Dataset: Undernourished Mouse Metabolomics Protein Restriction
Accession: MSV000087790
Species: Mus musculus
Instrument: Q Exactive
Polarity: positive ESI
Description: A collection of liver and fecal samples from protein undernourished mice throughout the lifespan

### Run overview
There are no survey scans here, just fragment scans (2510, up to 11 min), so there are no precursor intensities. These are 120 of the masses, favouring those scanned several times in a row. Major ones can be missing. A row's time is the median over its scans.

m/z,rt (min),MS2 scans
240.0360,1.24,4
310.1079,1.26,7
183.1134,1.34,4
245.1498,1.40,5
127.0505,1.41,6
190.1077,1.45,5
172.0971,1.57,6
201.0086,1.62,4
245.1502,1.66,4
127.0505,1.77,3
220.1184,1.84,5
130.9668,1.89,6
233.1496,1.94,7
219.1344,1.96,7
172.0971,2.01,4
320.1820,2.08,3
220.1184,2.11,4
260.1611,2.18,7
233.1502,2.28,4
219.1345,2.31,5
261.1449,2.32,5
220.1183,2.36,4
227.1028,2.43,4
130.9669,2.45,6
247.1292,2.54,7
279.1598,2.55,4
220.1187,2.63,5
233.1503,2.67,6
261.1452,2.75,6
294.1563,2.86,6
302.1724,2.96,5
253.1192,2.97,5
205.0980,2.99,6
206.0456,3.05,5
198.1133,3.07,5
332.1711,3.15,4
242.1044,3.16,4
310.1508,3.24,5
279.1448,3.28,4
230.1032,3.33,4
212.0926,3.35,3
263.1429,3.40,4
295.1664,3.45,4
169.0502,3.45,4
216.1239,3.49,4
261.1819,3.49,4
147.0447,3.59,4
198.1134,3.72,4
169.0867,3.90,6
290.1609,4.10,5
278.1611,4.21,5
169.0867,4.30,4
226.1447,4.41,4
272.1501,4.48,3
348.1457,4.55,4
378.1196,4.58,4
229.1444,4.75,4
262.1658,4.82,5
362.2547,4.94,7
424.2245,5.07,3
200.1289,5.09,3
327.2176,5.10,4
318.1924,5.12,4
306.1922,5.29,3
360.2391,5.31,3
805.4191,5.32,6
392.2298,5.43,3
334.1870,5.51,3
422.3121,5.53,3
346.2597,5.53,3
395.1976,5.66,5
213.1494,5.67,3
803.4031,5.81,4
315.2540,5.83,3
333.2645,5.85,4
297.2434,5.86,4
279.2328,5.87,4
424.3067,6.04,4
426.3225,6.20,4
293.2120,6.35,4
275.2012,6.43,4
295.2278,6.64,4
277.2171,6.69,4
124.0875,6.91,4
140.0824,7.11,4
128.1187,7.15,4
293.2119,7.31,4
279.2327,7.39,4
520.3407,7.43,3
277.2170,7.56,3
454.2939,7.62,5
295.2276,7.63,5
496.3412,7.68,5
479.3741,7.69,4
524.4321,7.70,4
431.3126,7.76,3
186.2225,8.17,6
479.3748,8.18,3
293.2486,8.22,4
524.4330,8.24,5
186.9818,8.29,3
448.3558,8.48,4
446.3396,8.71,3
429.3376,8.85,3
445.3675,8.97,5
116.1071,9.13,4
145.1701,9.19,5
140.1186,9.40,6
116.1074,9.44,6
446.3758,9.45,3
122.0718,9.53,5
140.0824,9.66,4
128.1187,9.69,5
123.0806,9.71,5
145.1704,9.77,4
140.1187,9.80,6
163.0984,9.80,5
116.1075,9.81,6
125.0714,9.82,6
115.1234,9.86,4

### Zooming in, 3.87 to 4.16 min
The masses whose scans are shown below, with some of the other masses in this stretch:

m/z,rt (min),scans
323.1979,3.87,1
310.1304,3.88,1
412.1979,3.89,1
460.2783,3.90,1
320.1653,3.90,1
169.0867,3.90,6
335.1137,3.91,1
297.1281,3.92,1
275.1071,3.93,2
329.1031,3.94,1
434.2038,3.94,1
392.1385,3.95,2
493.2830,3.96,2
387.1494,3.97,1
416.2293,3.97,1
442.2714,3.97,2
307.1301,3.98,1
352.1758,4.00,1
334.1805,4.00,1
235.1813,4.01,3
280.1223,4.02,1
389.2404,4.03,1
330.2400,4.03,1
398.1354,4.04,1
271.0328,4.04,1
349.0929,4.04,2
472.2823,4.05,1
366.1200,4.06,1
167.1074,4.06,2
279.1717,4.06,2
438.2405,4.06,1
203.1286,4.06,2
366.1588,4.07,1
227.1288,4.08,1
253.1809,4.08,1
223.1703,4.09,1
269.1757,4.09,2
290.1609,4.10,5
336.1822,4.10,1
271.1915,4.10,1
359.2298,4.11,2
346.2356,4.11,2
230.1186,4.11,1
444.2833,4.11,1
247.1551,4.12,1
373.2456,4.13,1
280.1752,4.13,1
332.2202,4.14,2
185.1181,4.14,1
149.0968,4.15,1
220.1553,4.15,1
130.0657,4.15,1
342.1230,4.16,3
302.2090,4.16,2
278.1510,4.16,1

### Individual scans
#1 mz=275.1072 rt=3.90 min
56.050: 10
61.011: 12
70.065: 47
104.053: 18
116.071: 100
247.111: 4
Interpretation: C11H19N2O4S+; most likely C11H18N2O4S as [M+H]+. No structure assigned. Class: Carboxylic acids and derivatives.
Annotated peaks: m/z 56.050 C3H6N+ | m/z 61.011 C2H5S+ | m/z 70.065 C4H8N+ | m/z 104.053 C4H10NS+ | m/z 116.071 C5H10NO2+ | m/z 247.111 C10H19N2O3S+ loss of CO
Ranked candidates for C11H18N2O4S [M+H]+: CSCCC(NC=O)C(=O)N1CCCC1C(=O)O (in silico), p=0.23 | other, p=0.77

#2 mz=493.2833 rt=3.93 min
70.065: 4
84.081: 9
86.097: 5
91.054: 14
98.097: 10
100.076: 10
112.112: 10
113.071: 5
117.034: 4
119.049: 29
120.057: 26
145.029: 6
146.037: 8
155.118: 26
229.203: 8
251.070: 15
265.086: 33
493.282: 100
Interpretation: C28H37N4O4+; most likely C28H36N4O4 as [M+H]+. No structure assigned.
Annotated peaks: m/z 70.065 C4H8N+ | m/z 84.081 C5H10N+ | m/z 86.097 C5H12N+ | m/z 91.054 C7H7+ | m/z 98.097 C6H12N+ | m/z 100.076 C5H10NO+ | m/z 112.112 C7H14N+ | m/z 113.071 C5H9N2O+ | m/z 117.034 C8H5O+ | m/z 119.049 C8H7O+ | m/z 120.057 C8H8O+• | m/z 145.029 C9H5O2+ | m/z 146.037 C9H6O2+• | m/z 155.118 C8H15N2O+ | m/z 229.203 C11H25N4O+ | m/z 251.070 C16H11O3+ | m/z 265.086 C17H13O3+ | m/z 493.282 C28H37N4O4+ (precursor)
Ranked candidates for C28H36N4O4 [M+H]+: O=C1C2c3cc(ccc3OC2c2ccc(O)cc2)C2CC(O)=NCCCN1CCCCNCCCN2, p=0.24 | O=C1CC2NCCCNCCCCN(CCCN1)C(=O)C=Cc1ccc(O)c(c1)Oc1ccc2cc1, p=0.20 | O=C1CC2NCCCNCCCCN(CCCN1)C(=O)C1c3c(cccc32)OC1c1ccc(O)cc1, p=0.06 | O=C1CC2NCCCCNCCCN(CCCN1)C(=O)C1c3cc2ccc3OC1c1ccc(O)cc1, p=0.03 | other, p=0.47

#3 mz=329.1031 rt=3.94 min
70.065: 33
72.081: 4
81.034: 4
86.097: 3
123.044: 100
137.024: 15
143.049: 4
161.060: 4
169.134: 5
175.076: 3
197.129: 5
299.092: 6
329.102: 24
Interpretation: By mass alone: 123.044 C7H7O2+, 70.065 C4H8N+. Commonly read as 70.065 (proline immonium), though other structures fit. No formula scored well. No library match.

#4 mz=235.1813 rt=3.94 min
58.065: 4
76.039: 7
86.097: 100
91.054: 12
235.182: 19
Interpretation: C14H23N2O+; most likely C14H22N2O as [M+H]+. No structure assigned.
Annotated peaks: m/z 86.097 C5H12N+ | m/z 91.054 C7H7+ | m/z 235.182 C14H23N2O+ (precursor)

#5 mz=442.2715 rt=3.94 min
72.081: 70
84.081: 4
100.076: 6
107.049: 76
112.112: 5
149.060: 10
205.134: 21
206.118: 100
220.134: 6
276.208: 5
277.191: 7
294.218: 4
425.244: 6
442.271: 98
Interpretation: C25H36N3O4+; most likely C25H35N3O4 as [M+H]+. No structure assigned.
Annotated peaks: m/z 72.081 C4H10N+ | m/z 84.081 C5H10N+ | m/z 100.076 C5H10NO+ | m/z 107.049 C7H7O+ | m/z 112.112 C7H14N+ | m/z 149.060 C9H9O2+ | m/z 205.134 C12H17N2O+ | m/z 206.118 C12H16NO2+ | m/z 220.134 C13H18NO2+ | m/z 276.208 C16H26N3O+ | m/z 277.191 C16H25N2O2+ | m/z 425.244 C25H33N2O4+ loss of NH3 | m/z 442.271 C25H36N3O4+ (precursor)
Ranked candidates for C25H35N3O4 [M+H]+: NCCCCN(CCCNC(=O)CCc1ccc(O)cc1)C(=O)CCc1ccc(O)cc1 (in silico), p=0.17 | O=C(CCc1ccc(O)cc1)NCCCCNCCCNC(=O)CCc1ccc(O)cc1 (in silico), p=0.03 | other, p=0.80

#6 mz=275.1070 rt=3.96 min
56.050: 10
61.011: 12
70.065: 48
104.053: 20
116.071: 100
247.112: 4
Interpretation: C11H19N2O4S+; most likely C11H18N2O4S as [M+H]+. No structure assigned. Class: Carboxylic acids and derivatives.
Annotated peaks: m/z 56.050 C3H6N+ | m/z 61.011 C2H5S+ | m/z 70.065 C4H8N+ | m/z 104.053 C4H10NS+ | m/z 116.071 C5H10NO2+ | m/z 247.112 C10H19N2O3S+ loss of CO
Ranked candidates for C11H18N2O4S [M+H]+: CSCCC(NC=O)C(=O)N1CCCC1C(=O)O (in silico), p=0.23 | other, p=0.77

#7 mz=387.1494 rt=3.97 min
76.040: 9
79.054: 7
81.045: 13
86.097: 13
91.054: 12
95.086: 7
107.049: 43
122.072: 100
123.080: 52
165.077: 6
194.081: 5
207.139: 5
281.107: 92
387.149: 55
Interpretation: Tentative formulas, best first: C19H23N4O3S+ 0.64. The first would be C19H22N4O3S as [M+H]+. Assuming C19H23N4O3S+: assigned product ions: 281.107 C12H17N4O2S+, 207.139 C13H19O2+, 194.081 C10H12NO3+, 165.077 C7H9N4O+, 122.072 C6H8N3+, 107.049 C7H7O+, 95.086 C7H11+, 91.054 C7H7+, 86.097 C5H12N+, 81.045 C4H5N2+, 79.054 C6H7+, 76.040 C2H6NO2+. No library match.

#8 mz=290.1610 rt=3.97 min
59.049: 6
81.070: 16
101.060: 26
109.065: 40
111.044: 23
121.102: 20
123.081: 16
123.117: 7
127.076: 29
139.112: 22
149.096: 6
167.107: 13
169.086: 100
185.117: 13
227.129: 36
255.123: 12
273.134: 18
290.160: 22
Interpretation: Composition C13H24NO6+; not identified further.
Annotated peaks: m/z 59.049 C3H7O+ | m/z 81.070 C6H9+ | m/z 101.060 C5H9O2+ | m/z 109.065 C7H9O+ | m/z 111.044 C6H7O2+ | m/z 121.102 C9H13+ | m/z 123.081 C8H11O+ | m/z 123.117 C9H15+ | m/z 127.076 C7H11O2+ | m/z 139.112 C9H15O+ | m/z 149.096 C10H13O+ | m/z 167.107 C10H15O2+ | m/z 169.086 C9H13O3+ | m/z 185.117 C10H17O3+ | m/z 227.129 C12H19O4+ loss of CH5NO2 | m/z 255.123 C13H19O5+ loss of H2O + NH3 | m/z 273.134 C13H21O6+ loss of NH3 | m/z 290.160 C13H24NO6+ (precursor)

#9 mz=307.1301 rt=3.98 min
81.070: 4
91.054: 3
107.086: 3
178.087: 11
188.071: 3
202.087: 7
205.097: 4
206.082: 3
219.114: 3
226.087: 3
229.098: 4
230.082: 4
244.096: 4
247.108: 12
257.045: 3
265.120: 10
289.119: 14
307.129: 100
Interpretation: Composition C15H19N2O5+; not identified further.
Annotated peaks: m/z 81.070 C6H9+ | m/z 91.054 C7H7+ | m/z 107.086 C8H11+ | m/z 178.087 C10H12NO2+ | m/z 188.071 C11H10NO2+ | m/z 202.087 C12H12NO2+ | m/z 205.097 C11H13N2O2+ | m/z 206.082 C11H12NO3+ | m/z 219.114 C12H15N2O2+ loss of C3H4O3 | m/z 226.087 C14H12NO2+ | m/z 229.098 C13H13N2O2+ loss of C2H6O3 | m/z 230.082 C13H12NO3+ loss of C2H7NO2 | m/z 247.108 C13H15N2O3+ loss of C2H4O2 | m/z 265.120 C13H17N2O4+ loss of C2H2O | m/z 289.119 C15H17N2O4+ loss of H2O | m/z 307.129 C15H19N2O5+ (precursor)

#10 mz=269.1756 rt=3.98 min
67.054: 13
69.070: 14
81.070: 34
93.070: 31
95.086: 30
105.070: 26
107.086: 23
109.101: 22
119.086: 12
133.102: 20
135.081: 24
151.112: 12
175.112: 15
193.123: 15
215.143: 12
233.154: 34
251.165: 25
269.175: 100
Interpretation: Composition C15H25O4+; not identified further.
Annotated peaks: m/z 67.054 C5H7+ | m/z 69.070 C5H9+ | m/z 81.070 C6H9+ | m/z 93.070 C7H9+ | m/z 95.086 C7H11+ | m/z 105.070 C8H9+ | m/z 107.086 C8H11+ | m/z 109.101 C8H13+ | m/z 119.086 C9H11+ | m/z 133.102 C10H13+ | m/z 135.081 C9H11O+ | m/z 151.112 C10H15O+ | m/z 175.112 C12H15O+ | m/z 193.123 C12H17O2+ loss of C3H8O2 | m/z 215.143 C15H19O+ loss of 3 H2O | m/z 233.154 C15H21O2+ loss of 2 H2O | m/z 251.165 C15H23O3+ loss of H2O | m/z 269.175 C15H25O4+ (precursor)
Ranked candidates for C15H24O4 [M+H]+: CC1CCC2C(C)COC3OC4(C)CCC1C32OO4, p=0.07 | Deoxydihydro-artemisinin, CC1CCC2C(C)C(O)OC3OC4(C)CCC1C32O4, p=0.06 | other, p=0.87

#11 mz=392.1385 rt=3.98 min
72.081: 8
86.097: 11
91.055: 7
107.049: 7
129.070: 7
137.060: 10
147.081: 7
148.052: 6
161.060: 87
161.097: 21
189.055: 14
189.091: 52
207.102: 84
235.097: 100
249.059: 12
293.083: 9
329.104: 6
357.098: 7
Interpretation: Tentative composition C16H26NO8S+.
Annotated peaks: m/z 91.055 C7H7+ | m/z 107.049 C7H7O+ | m/z 129.070 C10H9+ | m/z 137.060 C8H9O2+ | m/z 147.081 C10H11O+ | m/z 161.060 C10H9O2+ | m/z 161.097 C11H13O+ | m/z 189.055 C11H9O3+ | m/z 189.091 C12H13O2+ | m/z 207.102 C12H15O3+ | m/z 235.097 C13H15O4+ | m/z 249.059 C13H13O3S+

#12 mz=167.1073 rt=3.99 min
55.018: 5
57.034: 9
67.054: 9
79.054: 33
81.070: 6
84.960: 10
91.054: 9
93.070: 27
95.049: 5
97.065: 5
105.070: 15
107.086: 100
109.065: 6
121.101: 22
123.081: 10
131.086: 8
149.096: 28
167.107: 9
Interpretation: Composition C10H15O2+; not identified further.
Annotated peaks: m/z 55.018 C3H3O+ | m/z 57.034 C3H5O+ | m/z 67.054 C5H7+ | m/z 79.054 C6H7+ loss of C4H8O2 | m/z 81.070 C6H9+ loss of C4H6O2 | m/z 91.054 C7H7+ loss of C3H8O2 | m/z 93.070 C7H9+ loss of C3H6O2 | m/z 95.049 C6H7O+ loss of C4H8O | m/z 97.065 C6H9O+ loss of C4H6O | m/z 105.070 C8H9+ loss of C2H6O2 | m/z 107.086 C8H11+ loss of C2H4O2 | m/z 109.065 C7H9O+ loss of C3H6O | m/z 121.101 C9H13+ loss of CH2O2 | m/z 123.081 C8H11O+ loss of C2H4O | m/z 131.086 C10H11+ loss of 2 H2O | m/z 149.096 C10H13O+ loss of H2O | m/z 167.107 C10H15O2+ (precursor)

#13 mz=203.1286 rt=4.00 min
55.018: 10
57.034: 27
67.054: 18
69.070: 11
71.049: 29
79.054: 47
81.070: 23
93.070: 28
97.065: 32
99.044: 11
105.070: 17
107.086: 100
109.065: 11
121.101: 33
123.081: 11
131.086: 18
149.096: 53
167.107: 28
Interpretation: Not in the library, but it fragments like 10-Hydroxydecanoic acid (O=C(O)CCCCCCCCCO) offset by +13.9793 = +O -H2. So [M+H]+ of C10H18O4. Treat the relationship as a lead only.
Annotated peaks: m/z 57.034 C3H5O+ | m/z 67.054 C5H7+ | m/z 69.070 C5H9+ | m/z 71.049 C4H7O+ | m/z 79.054 C6H7+ | m/z 81.070 C6H9+ | m/z 93.070 C7H9+ | m/z 97.065 C6H9O+ | m/z 99.044 C5H7O2+ | m/z 107.086 C8H11+ | m/z 109.065 C7H9O+ | m/z 123.081 C8H11O+ | m/z 149.096 C10H13O+ loss of 3 H2O | m/z 167.107 C10H15O2+ loss of 2 H2O

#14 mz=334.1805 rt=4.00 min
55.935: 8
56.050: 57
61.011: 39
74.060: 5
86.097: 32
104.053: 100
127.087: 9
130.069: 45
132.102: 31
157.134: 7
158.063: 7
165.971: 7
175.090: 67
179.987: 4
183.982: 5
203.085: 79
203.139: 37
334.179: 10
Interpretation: C14H28N3O4S+; most likely C14H27N3O4S as [M+H]+. No structure assigned. Class: Carboxylic acids and derivatives.
Annotated peaks: m/z 56.050 C3H6N+ | m/z 61.011 C2H5S+ | m/z 74.060 C3H8NO+ | m/z 86.097 C5H12N+ | m/z 104.053 C4H10NS+ | m/z 127.087 C6H11N2O+ | m/z 130.069 C6H12NS+ | m/z 132.102 C6H14NO2+ | m/z 157.134 C8H17N2O+ | m/z 158.063 C7H12NOS+ | m/z 175.090 C7H15N2OS+ | m/z 203.085 C8H15N2O2S+ | m/z 203.139 C9H19N2O3+ | m/z 334.179 C14H28N3O4S+ (precursor)
Ranked candidates for C14H27N3O4S [M+H]+: Met-Ala-Leu, CSCCC(N)C(=O)NC(C)C(=O)NC(CC(C)C)C(=O)O, p=0.20 | Met-Ala-Ile, CCC(C)C(NC(=O)C(C)NC(=O)C(N)CCSC)C(=O)O, p=0.03 | other, p=0.77

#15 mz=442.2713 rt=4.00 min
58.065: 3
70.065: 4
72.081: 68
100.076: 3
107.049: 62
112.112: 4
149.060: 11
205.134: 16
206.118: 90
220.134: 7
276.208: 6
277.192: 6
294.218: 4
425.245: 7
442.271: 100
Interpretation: C25H36N3O4+; most likely C25H35N3O4 as [M+H]+. No structure assigned.
Annotated peaks: m/z 72.081 C4H10N+ | m/z 107.049 C7H7O+ | m/z 112.112 C7H14N+ | m/z 149.060 C9H9O2+ | m/z 205.134 C12H17N2O+ | m/z 206.118 C12H16NO2+ | m/z 220.134 C13H18NO2+ | m/z 276.208 C16H26N3O+ | m/z 277.192 C16H25N2O2+ | m/z 294.218 C16H28N3O2+ | m/z 425.245 C25H33N2O4+ loss of NH3 | m/z 442.271 C25H36N3O4+ (precursor)
Ranked candidates for C25H35N3O4 [M+H]+: NCCCCN(CCCNC(=O)CCc1ccc(O)cc1)C(=O)CCc1ccc(O)cc1 (in silico), p=0.17 | O=C(CCc1ccc(O)cc1)NCCCCNCCCNC(=O)CCc1ccc(O)cc1 (in silico), p=0.03 | other, p=0.80

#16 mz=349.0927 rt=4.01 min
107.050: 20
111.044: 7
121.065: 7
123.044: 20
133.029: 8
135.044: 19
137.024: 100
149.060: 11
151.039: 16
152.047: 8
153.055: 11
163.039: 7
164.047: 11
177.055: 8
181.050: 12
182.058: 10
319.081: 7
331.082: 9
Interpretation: Composition C17H17O8+; not identified further.
Annotated peaks: m/z 107.050 C7H7O+ | m/z 111.044 C6H7O2+ | m/z 121.065 C8H9O+ | m/z 123.044 C7H7O2+ | m/z 133.029 C8H5O2+ | m/z 135.044 C8H7O2+ | m/z 137.024 C7H5O3+ | m/z 149.060 C9H9O2+ | m/z 151.039 C8H7O3+ | m/z 153.055 C8H9O3+ | m/z 163.039 C9H7O3+ | m/z 164.047 C9H8O3+• | m/z 177.055 C10H9O3+ | m/z 181.050 C9H9O4+ | m/z 319.081 C16H15O7+ loss of CH2O | m/z 331.082 C17H15O7+ loss of H2O

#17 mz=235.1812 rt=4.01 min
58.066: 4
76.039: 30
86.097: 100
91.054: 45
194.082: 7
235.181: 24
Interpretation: C14H23N2O+; most likely C14H22N2O as [M+H]+. No structure assigned.
Annotated peaks: m/z 58.066 C3H8N+ | m/z 86.097 C5H12N+ | m/z 91.054 C7H7+ | m/z 235.181 C14H23N2O+ (precursor)

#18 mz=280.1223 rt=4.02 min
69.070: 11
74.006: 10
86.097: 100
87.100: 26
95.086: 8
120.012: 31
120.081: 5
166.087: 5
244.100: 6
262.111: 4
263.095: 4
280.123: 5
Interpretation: C11H22NO5S+; most likely C11H21NO5S as [M+H]+. No structure assigned. Class: Carboxylic acids and derivatives.
Annotated peaks: m/z 69.070 C5H9+ | m/z 74.006 C2H4NS+ | m/z 86.097 C5H12N+ | m/z 95.086 C7H11+ | m/z 120.012 C3H6NO2S+ | m/z 120.081 C8H10N+ | m/z 166.087 C9H12NO2+ | m/z 244.100 C11H18NO3S+ loss of 2 H2O | m/z 262.111 C11H20NO4S+ loss of H2O | m/z 280.123 C11H22NO5S+ (precursor)
Ranked candidates for C11H21NO5S [M+H]+: CCCCCC(O)C(SCC(N)C(=O)O)C(=O)O (in silico), p=0.12 | CCCCCC(SCC(N)C(=O)O)C(O)C(=O)O (in silico), p=0.03 | other, p=0.85

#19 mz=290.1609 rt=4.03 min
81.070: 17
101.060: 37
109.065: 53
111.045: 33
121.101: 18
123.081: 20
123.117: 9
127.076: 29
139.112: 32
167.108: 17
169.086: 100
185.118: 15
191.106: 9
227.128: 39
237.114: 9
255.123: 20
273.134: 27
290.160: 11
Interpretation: Composition C13H24NO6+; not identified further.
Annotated peaks: m/z 81.070 C6H9+ | m/z 101.060 C5H9O2+ | m/z 109.065 C7H9O+ | m/z 111.045 C6H7O2+ | m/z 121.101 C9H13+ | m/z 123.081 C8H11O+ | m/z 123.117 C9H15+ | m/z 127.076 C7H11O2+ | m/z 139.112 C9H15O+ | m/z 167.108 C10H15O2+ | m/z 169.086 C9H13O3+ | m/z 185.118 C10H17O3+ | m/z 227.128 C12H19O4+ loss of CH5NO2 | m/z 237.114 C13H17O4+ loss of 2 H2O + NH3 | m/z 255.123 C13H19O5+ loss of H2O + NH3 | m/z 273.134 C13H21O6+ loss of NH3 | m/z 290.160 C13H24NO6+ (precursor)

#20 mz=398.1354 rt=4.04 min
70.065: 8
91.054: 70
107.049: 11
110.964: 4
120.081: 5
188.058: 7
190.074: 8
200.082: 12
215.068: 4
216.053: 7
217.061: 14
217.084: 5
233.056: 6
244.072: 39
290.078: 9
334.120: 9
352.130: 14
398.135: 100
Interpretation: C20H20N3O6+; most likely C20H19N3O6 as [M+H]+. No structure assigned.
Annotated peaks: m/z 70.065 C4H8N+ | m/z 91.054 C7H7+ | m/z 107.049 C7H7O+ | m/z 120.081 C8H10N+ | m/z 188.058 C10H8N2O2+• | m/z 190.074 C10H10N2O2+• | m/z 200.082 C11H10N3O+ | m/z 217.061 C11H9N2O3+ | m/z 233.056 C11H9N2O4+ | m/z 244.072 C12H10N3O3+ | m/z 290.078 C13H12N3O5+ | m/z 334.120 C19H16N3O3+ loss of CH2O2 + H2O | m/z 352.130 C19H18N3O4+ loss of CH2O2 | m/z 398.135 C20H20N3O6+ (precursor)

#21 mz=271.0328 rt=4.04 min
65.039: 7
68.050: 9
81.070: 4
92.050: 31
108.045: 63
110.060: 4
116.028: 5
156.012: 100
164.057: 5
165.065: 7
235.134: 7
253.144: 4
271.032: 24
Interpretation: sulfamethizole, C9H10N4O2S2, [M+H]+, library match (level 2). SMILES Cc1nnc(NS(=O)(=O)c2ccc(N)cc2)s1. Compound class: Benzene and substituted derivatives.
Annotated peaks: m/z 65.039 C5H5+ | m/z 68.050 C4H6N+ | m/z 92.050 C6H6N+ (piece *c1ccc(N)cc1) | m/z 108.045 C6H6NO+ | m/z 110.060 C6H8NO+ | m/z 116.028 C3H6N3S+ | m/z 156.012 C6H6NO2S+ (piece *S(=O)(=O)c1ccc(N)cc1) | m/z 271.032 C9H11N4O2S2+ (precursor)

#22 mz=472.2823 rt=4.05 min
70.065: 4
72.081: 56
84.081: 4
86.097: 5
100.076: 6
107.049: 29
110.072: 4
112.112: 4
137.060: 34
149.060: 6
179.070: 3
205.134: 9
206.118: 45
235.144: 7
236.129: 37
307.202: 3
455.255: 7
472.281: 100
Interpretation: C26H38N3O5+; most likely C26H37N3O5 as [M+H]+. No structure assigned. Class: Phenols.
Annotated peaks: m/z 70.065 C4H8N+ | m/z 72.081 C4H10N+ | m/z 84.081 C5H10N+ | m/z 86.097 C5H12N+ | m/z 100.076 C5H10NO+ | m/z 107.049 C7H7O+ | m/z 110.072 C5H8N3+ | m/z 112.112 C7H14N+ | m/z 137.060 C8H9O2+ | m/z 149.060 C9H9O2+ | m/z 179.070 C10H11O3+ | m/z 205.134 C12H17N2O+ | m/z 206.118 C12H16NO2+ | m/z 235.144 C13H19N2O2+ | m/z 236.129 C13H18NO3+ | m/z 307.202 C17H27N2O3+ | m/z 455.255 C26H35N2O5+ loss of NH3 | m/z 472.281 C26H38N3O5+ (precursor)
Ranked candidates for C26H37N3O5 [M+H]+: COc1cc(CCC(=O)NCCCN(CCCCN)C(=O)CCc2ccc(O)cc2)ccc1O (in silico), p=0.12 | COc1cc(CCC(=O)N(CCCCN)CCCNC(=O)CCc2ccc(O)cc2)ccc1O (in silico), p=0.05 | other, p=0.83

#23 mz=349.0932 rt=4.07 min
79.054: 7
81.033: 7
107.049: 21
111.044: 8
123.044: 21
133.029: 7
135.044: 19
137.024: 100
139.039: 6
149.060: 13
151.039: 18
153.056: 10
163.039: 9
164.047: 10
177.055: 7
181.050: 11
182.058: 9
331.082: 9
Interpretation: Composition C17H17O8+; not identified further.
Annotated peaks: m/z 79.054 C6H7+ | m/z 81.033 C5H5O+ | m/z 107.049 C7H7O+ | m/z 111.044 C6H7O2+ | m/z 123.044 C7H7O2+ | m/z 133.029 C8H5O2+ | m/z 135.044 C8H7O2+ | m/z 137.024 C7H5O3+ | m/z 139.039 C7H7O3+ | m/z 149.060 C9H9O2+ | m/z 151.039 C8H7O3+ | m/z 153.056 C8H9O3+ | m/z 163.039 C9H7O3+ | m/z 164.047 C9H8O3+• | m/z 177.055 C10H9O3+ | m/z 181.050 C9H9O4+ | m/z 331.082 C17H15O7+ loss of H2O

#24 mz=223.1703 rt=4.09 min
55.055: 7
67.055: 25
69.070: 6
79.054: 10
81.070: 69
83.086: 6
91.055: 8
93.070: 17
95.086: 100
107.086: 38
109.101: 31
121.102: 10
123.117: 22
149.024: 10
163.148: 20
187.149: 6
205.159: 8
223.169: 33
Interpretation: Composition C14H23O2+; not identified further.
Annotated peaks: m/z 55.055 C4H7+ | m/z 67.055 C5H7+ | m/z 69.070 C5H9+ | m/z 79.054 C6H7+ | m/z 81.070 C6H9+ | m/z 83.086 C6H11+ | m/z 91.055 C7H7+ | m/z 93.070 C7H9+ | m/z 95.086 C7H11+ | m/z 107.086 C8H11+ | m/z 109.101 C8H13+ | m/z 121.102 C9H13+ | m/z 123.117 C9H15+ | m/z 163.148 C12H19+ loss of C2H4O2 | m/z 187.149 C14H19+ loss of 2 H2O | m/z 205.159 C14H21O+ loss of H2O | m/z 223.169 C14H23O2+ (precursor)

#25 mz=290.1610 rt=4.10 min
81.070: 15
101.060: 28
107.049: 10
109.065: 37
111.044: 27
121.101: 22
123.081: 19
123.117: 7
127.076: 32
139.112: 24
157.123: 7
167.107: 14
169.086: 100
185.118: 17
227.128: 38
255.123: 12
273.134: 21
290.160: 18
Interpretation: Composition C13H24NO6+; not identified further.
Annotated peaks: m/z 81.070 C6H9+ | m/z 101.060 C5H9O2+ | m/z 107.049 C7H7O+ | m/z 109.065 C7H9O+ | m/z 111.044 C6H7O2+ | m/z 121.101 C9H13+ | m/z 123.081 C8H11O+ | m/z 123.117 C9H15+ | m/z 127.076 C7H11O2+ | m/z 139.112 C9H15O+ | m/z 157.123 C9H17O2+ | m/z 167.107 C10H15O2+ | m/z 169.086 C9H13O3+ | m/z 185.118 C10H17O3+ | m/z 227.128 C12H19O4+ loss of CH5NO2 | m/z 255.123 C13H19O5+ loss of H2O + NH3 | m/z 273.134 C13H21O6+ loss of NH3 | m/z 290.160 C13H24NO6+ (precursor)

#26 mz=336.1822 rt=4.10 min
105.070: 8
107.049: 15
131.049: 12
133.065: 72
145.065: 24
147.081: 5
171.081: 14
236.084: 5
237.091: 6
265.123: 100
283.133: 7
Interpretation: C18H26NO5+; most likely C18H22O5 as [M+NH4]+. No structure assigned.
Annotated peaks: m/z 105.070 C8H9+ | m/z 107.049 C7H7O+ | m/z 131.049 C9H7O+ | m/z 133.065 C9H9O+ | m/z 145.065 C10H9O+ | m/z 147.081 C10H11O+ | m/z 171.081 C12H11O+ | m/z 237.091 C16H13O2+ | m/z 265.123 C18H17O2+ | m/z 283.133 C18H19O3+ loss of 2 H2O + NH3

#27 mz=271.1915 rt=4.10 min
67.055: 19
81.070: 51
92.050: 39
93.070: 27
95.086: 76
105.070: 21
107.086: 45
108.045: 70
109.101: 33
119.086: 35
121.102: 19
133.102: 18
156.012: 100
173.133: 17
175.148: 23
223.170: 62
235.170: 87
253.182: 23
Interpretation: C15H27O4+; most likely C15H26O4 as [M+H]+. No structure assigned.
Annotated peaks: m/z 67.055 C5H7+ | m/z 81.070 C6H9+ | m/z 93.070 C7H9+ | m/z 95.086 C7H11+ | m/z 105.070 C8H9+ | m/z 107.086 C8H11+ | m/z 109.101 C8H13+ | m/z 119.086 C9H11+ | m/z 121.102 C9H13+ | m/z 133.102 C10H13+ | m/z 173.133 C13H17+ | m/z 175.148 C13H19+ | m/z 223.170 C14H23O2+ loss of CH4O2 | m/z 235.170 C15H23O2+ loss of 2 H2O
Ranked candidates for C15H26O4 [M+H]+: CC1CCC2C(C)(C)CC(C)(CO)C2(O)C1C(=O)O, p=0.05 | CC1(CO)C(O)CCC2(C)C1CCCC21OCCO1, p=0.05 | other, p=0.90

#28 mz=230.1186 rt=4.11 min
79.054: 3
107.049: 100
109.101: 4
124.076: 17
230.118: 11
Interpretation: Composition C14H16NO2+; not identified further.
Annotated peaks: m/z 107.049 C7H7O+ | m/z 124.076 C7H10NO+ | m/z 230.118 C14H16NO2+ (precursor)

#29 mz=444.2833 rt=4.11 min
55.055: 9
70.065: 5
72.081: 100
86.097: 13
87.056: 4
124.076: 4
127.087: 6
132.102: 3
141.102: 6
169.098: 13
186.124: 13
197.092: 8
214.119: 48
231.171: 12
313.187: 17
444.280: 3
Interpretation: C20H38N5O6+; most likely C20H37N5O6 as [M+H]+. No structure assigned.
Annotated peaks: m/z 55.055 C4H7+ | m/z 70.065 C4H8N+ | m/z 72.081 C4H10N+ | m/z 86.097 C5H12N+ | m/z 87.056 C3H7N2O+ | m/z 127.087 C6H11N2O+ | m/z 141.102 C7H13N2O+ | m/z 169.098 C8H13N2O2+ | m/z 186.124 C8H16N3O2+ | m/z 197.092 C9H13N2O3+ | m/z 214.119 C9H16N3O3+ | m/z 231.171 C11H23N2O3+ | m/z 313.187 C14H25N4O4+ | m/z 444.280 C20H38N5O6+ (precursor)

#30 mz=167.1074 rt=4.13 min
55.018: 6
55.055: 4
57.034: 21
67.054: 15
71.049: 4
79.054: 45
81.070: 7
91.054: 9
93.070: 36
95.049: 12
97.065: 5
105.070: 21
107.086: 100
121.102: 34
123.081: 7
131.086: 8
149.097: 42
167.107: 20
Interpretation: Appears at about the same time as scan 13, and together they fit one molecule, C10H18O4, as [M+H]+ there and [M+H-2H2O]+ here. So this ion is probably C10H15O2+.
Annotated peaks: m/z 55.018 C3H3O+ | m/z 55.055 C4H7+ | m/z 57.034 C3H5O+ | m/z 67.054 C5H7+ | m/z 79.054 C6H7+ loss of C4H8O2 | m/z 81.070 C6H9+ loss of C4H6O2 | m/z 91.054 C7H7+ loss of C3H8O2 | m/z 93.070 C7H9+ loss of C3H6O2 | m/z 95.049 C6H7O+ loss of C4H8O | m/z 97.065 C6H9O+ loss of C4H6O | m/z 105.070 C8H9+ loss of C2H6O2 | m/z 107.086 C8H11+ loss of C2H4O2 | m/z 121.102 C9H13+ loss of CH2O2 | m/z 123.081 C8H11O+ loss of C2H4O | m/z 131.086 C10H11+ loss of 2 H2O | m/z 149.097 C10H13O+ loss of H2O | m/z 167.107 C10H15O2+ (precursor)

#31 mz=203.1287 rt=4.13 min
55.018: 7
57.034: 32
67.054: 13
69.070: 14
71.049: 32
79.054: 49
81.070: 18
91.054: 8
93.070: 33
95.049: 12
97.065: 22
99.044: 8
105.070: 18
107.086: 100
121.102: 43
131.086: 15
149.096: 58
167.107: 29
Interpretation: C10H19O4+; most likely C10H18O4 as [M+H]+. No structure assigned.
Annotated peaks: m/z 55.018 C3H3O+ | m/z 57.034 C3H5O+ | m/z 67.054 C5H7+ | m/z 69.070 C5H9+ | m/z 71.049 C4H7O+ | m/z 79.054 C6H7+ | m/z 81.070 C6H9+ | m/z 91.054 C7H7+ | m/z 93.070 C7H9+ | m/z 95.049 C6H7O+ | m/z 97.065 C6H9O+ | m/z 99.044 C5H7O2+ | m/z 105.070 C8H9+ | m/z 107.086 C8H11+ | m/z 121.102 C9H13+ | m/z 131.086 C10H11+ | m/z 149.096 C10H13O+ loss of 3 H2O | m/z 167.107 C10H15O2+ loss of 2 H2O

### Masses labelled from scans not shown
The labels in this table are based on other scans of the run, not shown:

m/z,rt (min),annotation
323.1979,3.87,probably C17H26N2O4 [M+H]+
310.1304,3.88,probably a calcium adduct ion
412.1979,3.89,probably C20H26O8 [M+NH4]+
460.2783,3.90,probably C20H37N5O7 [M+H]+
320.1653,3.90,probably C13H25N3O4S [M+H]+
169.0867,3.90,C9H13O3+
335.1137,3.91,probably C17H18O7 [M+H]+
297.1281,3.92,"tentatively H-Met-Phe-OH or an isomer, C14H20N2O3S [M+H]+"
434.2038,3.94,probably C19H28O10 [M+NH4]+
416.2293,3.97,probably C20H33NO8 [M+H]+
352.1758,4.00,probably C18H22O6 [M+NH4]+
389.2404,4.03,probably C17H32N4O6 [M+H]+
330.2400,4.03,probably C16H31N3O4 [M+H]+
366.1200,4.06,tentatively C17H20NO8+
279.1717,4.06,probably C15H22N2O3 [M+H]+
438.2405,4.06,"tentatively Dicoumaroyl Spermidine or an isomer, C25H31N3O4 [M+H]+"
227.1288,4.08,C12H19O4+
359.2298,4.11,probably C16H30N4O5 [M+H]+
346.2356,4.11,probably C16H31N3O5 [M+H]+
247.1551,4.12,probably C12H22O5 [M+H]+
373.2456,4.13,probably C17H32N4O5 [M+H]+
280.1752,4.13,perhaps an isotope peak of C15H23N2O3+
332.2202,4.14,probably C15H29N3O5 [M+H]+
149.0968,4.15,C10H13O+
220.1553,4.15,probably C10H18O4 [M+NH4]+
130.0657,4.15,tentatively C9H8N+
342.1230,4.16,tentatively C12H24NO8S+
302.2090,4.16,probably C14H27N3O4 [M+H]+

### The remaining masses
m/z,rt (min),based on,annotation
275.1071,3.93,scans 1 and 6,probably C11H18N2O4S [M+H]+
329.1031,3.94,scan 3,unlabelled
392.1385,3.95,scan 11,tentatively C16H26NO8S+
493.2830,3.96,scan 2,probably C28H36N4O4 [M+H]+
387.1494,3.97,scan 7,unlabelled
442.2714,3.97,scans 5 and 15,probably C25H35N3O4 [M+H]+
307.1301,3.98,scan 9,C15H19N2O5+
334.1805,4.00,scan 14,probably C14H27N3O4S [M+H]+
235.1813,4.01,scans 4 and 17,probably C14H22N2O [M+H]+
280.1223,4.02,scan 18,probably C11H21NO5S [M+H]+
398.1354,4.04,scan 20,probably C20H19N3O6 [M+H]+
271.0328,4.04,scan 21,"putatively sulfamethizole, C9H10N4O2S2 [M+H]+, often an added standard"
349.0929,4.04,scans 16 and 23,C17H17O8+
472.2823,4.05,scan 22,probably C26H37N3O5 [M+H]+
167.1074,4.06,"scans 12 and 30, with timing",probably [M+H-2H2O]+ of the molecule that gives 203.1286 (C10H18O4)
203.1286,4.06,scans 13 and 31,probably C10H18O4 [M+H]+
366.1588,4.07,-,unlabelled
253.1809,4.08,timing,probably [M+H-H2O]+ of the molecule that gives 271.1915 (C15H26O4)
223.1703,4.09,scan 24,C14H23O2+
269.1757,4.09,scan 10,C15H25O4+
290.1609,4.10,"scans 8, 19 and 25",C13H24NO6+
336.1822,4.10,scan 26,probably C18H22O5 [M+NH4]+
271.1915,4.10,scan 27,probably C15H26O4 [M+H]+
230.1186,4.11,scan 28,C14H16NO2+
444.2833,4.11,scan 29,probably C20H37N5O6 [M+H]+
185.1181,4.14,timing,probably [M+H-H2O]+ of the molecule that gives 203.1286 (C10H18O4)
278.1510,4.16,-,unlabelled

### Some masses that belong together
- At 4.06 min, 3 masses probably come from one molecule, C10H18O4: 203.1286 [M+H]+, 185.1181 [M+H-H2O]+ and 167.1074 [M+H-2H2O]+.
- At 4.10 min, 2 masses probably come from one molecule, C15H26O4: 271.1915 [M+H]+ and 253.1809 [M+H-H2O]+.